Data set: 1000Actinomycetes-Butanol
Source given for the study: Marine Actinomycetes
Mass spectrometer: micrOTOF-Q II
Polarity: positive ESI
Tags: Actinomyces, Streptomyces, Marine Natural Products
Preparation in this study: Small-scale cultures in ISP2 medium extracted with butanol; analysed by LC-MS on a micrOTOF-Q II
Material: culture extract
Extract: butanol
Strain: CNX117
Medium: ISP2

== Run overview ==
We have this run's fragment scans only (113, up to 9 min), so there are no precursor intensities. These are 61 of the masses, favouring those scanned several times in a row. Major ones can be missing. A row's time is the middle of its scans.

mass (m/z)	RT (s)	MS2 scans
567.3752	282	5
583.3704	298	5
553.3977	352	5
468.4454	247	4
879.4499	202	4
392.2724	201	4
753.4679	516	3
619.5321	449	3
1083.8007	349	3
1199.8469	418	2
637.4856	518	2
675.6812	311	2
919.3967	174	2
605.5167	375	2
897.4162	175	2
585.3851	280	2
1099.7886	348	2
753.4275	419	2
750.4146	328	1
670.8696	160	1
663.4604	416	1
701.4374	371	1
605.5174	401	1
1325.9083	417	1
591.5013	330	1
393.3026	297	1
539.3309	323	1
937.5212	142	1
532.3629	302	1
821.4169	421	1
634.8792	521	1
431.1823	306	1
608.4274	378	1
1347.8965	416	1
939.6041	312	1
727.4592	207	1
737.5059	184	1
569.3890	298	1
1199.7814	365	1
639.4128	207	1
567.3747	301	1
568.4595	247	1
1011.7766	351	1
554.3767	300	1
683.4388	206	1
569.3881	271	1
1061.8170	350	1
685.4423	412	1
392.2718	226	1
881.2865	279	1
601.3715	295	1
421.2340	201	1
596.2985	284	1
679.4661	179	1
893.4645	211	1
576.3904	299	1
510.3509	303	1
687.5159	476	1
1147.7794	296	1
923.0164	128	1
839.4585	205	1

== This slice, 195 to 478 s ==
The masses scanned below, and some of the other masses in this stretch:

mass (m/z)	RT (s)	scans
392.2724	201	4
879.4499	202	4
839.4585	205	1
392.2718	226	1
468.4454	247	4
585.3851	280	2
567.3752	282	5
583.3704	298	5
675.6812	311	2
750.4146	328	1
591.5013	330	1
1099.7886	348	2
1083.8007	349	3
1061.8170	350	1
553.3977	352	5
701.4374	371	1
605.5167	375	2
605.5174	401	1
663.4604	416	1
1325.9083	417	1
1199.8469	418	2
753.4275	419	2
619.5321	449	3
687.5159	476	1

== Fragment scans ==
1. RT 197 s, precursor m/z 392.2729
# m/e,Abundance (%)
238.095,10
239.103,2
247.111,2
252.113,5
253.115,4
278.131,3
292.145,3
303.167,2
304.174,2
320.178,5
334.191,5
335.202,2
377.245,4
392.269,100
Neutral formula C25H33N3O ([M+H]+); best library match Streptorubin, SMILES CCCCC1CCCCCCC2=NC(=Cc3[nH]c(-c4ccc[nH]4)cc3OC)C1=C2. No standard was run, so an isomer is possible.
Peak formulas, by exact mass:
- 238.095: C14H12N3O+
- 247.111: C18H15O+
- 252.113: C15H14N3O+
- 278.131: C17H16N3O+
- 292.145: C18H18N3O+
- 320.178: C20H22N3O+ loss of C5H12
- 334.191: C21H24N3O+ (piece *C1CCCCCCC2=NC(=Cc3[nH]c(-c4ccc[nH]4)cc3OC)C1=C2)
- 392.269: precursor

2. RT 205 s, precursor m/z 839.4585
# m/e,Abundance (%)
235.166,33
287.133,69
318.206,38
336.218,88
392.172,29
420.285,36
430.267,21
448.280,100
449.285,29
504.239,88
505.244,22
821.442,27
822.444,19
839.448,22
Best ion formula, uncertain: C38H63N8O13+. Estimated probability 0.56.
Structure candidates for C38H64N8O14 [M+H-H2O]+, most likely first:
- Diperamycin, CCCCCCC1CCC(O)(C(C)(O)C(=O)NC2C(=O)N3NCCCC3C(=O)N(O)C(COC)C(=O)NCC(=O)N3NCCCC3C(=O)N(O)C(C)C(=O)OC2C)OC1C: 0.15
- Aurantimycin-A, COCC1C(O)=NCC(=O)N2NCCCC2C(=O)N(O)C(C)C(=O)OC(C(C)C)C(NC(=O)C(C)(O)C2(O)CCC(CC(C)C)C(C)O2)C(=O)N2NCCCC2C(=O)N1O: 0.07
- other: 0.78
Peak formulas, by exact mass:
- 821.442: C38H61N8O12+ loss of H2O
- 839.448: precursor

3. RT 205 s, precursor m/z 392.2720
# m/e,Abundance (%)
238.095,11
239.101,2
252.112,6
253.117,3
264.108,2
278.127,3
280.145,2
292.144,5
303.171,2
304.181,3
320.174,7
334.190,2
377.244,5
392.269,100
[M+H]+, C25H33N3O, CCCCC1CCCCCCC2=NC(=Cc3[nH]c(-c4ccc[nH]4)cc3OC)C1=C2, Streptorubin [level 2] No standard was run, so an isomer is possible.
Peak formulas, by exact mass:
- 252.112: C15H14N3O+
- 278.127: C17H16N3O+
- 280.145: C17H18N3O+
- 292.144: C18H18N3O+
- 304.181: C20H22N3+ loss of C5H12O
- 320.174: C20H22N3O+ loss of C5H12
- 334.190: C21H24N3O+ (piece *C1CCCCCCC2=NC(=Cc3[nH]c(-c4ccc[nH]4)cc3OC)C1=C2)
- 392.269: precursor

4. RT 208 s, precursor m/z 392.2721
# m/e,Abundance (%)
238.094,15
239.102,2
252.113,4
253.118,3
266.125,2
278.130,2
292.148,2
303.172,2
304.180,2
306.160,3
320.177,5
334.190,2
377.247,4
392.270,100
Putatively Streptorubin (C25H33N3O, [M+H]+): CCCCC1CCCCCCC2=NC(=Cc3[nH]c(-c4ccc[nH]4)cc3OC)C1=C2.
Peak formulas, by exact mass:
- 252.113: C15H14N3O+
- 278.130: C17H16N3O+
- 303.172: C22H23O+ loss of C3H11N3
- 304.180: C20H22N3+ loss of C5H12O
- 306.160: C19H20N3O+ loss of C6H14
- 320.177: C20H22N3O+ loss of C5H12
- 334.190: C21H24N3O+ (piece *C1CCCCCCC2=NC(=Cc3[nH]c(-c4ccc[nH]4)cc3OC)C1=C2)
- 392.270: precursor

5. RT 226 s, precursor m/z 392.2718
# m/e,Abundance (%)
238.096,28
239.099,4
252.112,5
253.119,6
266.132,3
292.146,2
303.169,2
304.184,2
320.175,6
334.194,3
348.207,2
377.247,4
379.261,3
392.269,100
Tentative: Streptorubin (C25H33N3O, [M+H]+), CCCCC1CCCCCCC2=NC(=Cc3[nH]c(-c4ccc[nH]4)cc3OC)C1=C2, or a close isomer.
Peak formulas, by exact mass:
- 238.096: C14H12N3O+
- 252.112: C15H14N3O+
- 292.146: C18H18N3O+
- 304.184: C20H22N3+ loss of C5H12O
- 320.175: C20H22N3O+ loss of C5H12
- 334.194: C21H24N3O+ loss of C4H10
- 348.207: C22H26N3O+ loss of C3H8
- 392.269: precursor

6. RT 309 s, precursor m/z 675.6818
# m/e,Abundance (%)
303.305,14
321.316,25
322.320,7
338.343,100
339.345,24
Composition C44H87N2O2+; not identified further. Estimated probability 1.00.
Peak formulas, by exact mass:
- 303.305: C22H39+
- 321.316: C22H41O+
- 338.343: C22H44NO+

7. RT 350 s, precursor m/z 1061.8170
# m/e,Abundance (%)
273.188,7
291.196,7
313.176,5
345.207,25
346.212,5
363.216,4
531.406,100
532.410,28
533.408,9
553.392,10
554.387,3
Best ion formula, uncertain: C60H117O10S2+. Some main peaks are unassigned, so the spectrum may be mixed.

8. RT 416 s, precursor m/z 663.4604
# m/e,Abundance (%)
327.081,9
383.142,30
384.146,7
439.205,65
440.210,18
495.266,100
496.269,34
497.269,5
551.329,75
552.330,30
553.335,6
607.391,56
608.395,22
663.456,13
Likely Tris(2,4-di-tert-butylphenyl)phosphate, CC(C)(C)c1ccc(OP(=O)(Oc2ccc(C(C)(C)C)cc2C(C)(C)C)Oc2ccc(C(C)(C)C)cc2C(C)(C)C)c(C(C)(C)C)c1 (C42H63O4P, [M+H]+). Estimated probability 0.84.
Structure candidates for C42H63O4P [M+H]+, most likely first:
- Tris(2,4-di-tert-butylphenyl)phosphate, CC(C)(C)c1ccc(OP(=O)(Oc2ccc(C(C)(C)C)cc2C(C)(C)C)Oc2ccc(C(C)(C)C)cc2C(C)(C)C)c(C(C)(C)C)c1: 0.84
- other: 0.16
Peak formulas, by exact mass:
- 383.142: C22H24O4P+
- 439.205: C26H32O4P+
- 495.266: C30H40O4P+
- 551.329: C34H48O4P+
- 607.391: C38H56O4P+ loss of C4H8
- 663.456: precursor

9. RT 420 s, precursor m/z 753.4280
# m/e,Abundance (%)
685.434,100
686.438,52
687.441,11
Formula candidates: C40H65O11S+, score 0.09. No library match.

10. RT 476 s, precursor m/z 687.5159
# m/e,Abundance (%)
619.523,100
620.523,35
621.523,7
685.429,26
Likely inorganic or metal-containing ion. Estimated probability 0.80.

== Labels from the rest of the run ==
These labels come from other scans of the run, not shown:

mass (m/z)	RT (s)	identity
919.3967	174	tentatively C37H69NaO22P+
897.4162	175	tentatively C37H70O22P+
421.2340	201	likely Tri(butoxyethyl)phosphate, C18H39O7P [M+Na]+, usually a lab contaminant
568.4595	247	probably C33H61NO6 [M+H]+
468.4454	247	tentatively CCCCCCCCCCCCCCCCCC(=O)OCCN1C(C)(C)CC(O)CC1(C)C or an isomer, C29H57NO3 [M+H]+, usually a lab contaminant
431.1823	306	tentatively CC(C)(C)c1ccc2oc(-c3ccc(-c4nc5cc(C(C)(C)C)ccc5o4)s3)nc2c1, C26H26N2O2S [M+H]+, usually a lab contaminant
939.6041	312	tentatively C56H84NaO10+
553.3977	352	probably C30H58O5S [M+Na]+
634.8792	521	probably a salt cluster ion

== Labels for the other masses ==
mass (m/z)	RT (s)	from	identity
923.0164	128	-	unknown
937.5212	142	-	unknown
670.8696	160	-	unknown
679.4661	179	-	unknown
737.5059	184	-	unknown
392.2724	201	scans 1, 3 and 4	putatively Streptorubin, C25H33N3O [M+H]+
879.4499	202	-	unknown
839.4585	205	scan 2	tentatively C38H63N8O13+
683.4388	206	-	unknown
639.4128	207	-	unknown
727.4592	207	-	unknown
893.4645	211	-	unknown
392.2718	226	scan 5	tentatively Streptorubin or an isomer, C25H33N3O [M+H]+
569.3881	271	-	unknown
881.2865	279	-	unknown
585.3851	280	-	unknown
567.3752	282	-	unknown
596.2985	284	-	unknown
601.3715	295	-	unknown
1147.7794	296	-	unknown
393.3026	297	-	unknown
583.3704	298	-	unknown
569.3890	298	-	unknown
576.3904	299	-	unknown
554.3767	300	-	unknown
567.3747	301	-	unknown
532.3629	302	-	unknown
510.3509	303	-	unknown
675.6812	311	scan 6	C44H87N2O2+
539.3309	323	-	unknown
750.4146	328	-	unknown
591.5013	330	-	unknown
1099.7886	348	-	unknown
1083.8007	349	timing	probably [2M+Na]+ of the molecule that gives 553.3977 (C30H58O5S)
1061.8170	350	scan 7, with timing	probably [2M+H]+ of the molecule that gives 553.3977 (C30H58O5S)
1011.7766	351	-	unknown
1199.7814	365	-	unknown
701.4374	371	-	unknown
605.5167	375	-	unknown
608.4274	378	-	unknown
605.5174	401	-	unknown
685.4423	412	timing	probably [M+Na]+ of the molecule that gives 663.4604 (likely Tris(2,4-di-tert-butylphenyl)phosphate), usually a lab contaminant
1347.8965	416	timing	probably [2M+Na]+ of the molecule that gives 663.4604 (likely Tris(2,4-di-tert-butylphenyl)phosphate), usually a lab contaminant
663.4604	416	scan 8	likely Tris(2,4-di-tert-butylphenyl)phosphate, C42H63O4P [M+H]+, usually a lab contaminant
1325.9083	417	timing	probably [2M+H]+ of the molecule that gives 663.4604 (likely Tris(2,4-di-tert-butylphenyl)phosphate), usually a lab contaminant
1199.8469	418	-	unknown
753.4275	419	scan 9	unknown
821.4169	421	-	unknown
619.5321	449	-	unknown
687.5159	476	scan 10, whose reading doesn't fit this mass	unknown
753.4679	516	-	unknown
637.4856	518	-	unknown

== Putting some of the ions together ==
- At 352 s, 3 masses probably come from one molecule, C30H58O5S: 553.3977 [M+Na]+, 1061.8170 [2M+H]+ and 1083.8007 [2M+Na]+.
- At 416 s, 4 masses probably come from one molecule, likely Tris(2,4-di-tert-butylphenyl)phosphate (C42H63O4P), usually a lab contaminant: 663.4604 [M+H]+, 685.4423 [M+Na]+, 1325.9083 [2M+H]+ and 1347.8965 [2M+Na]+.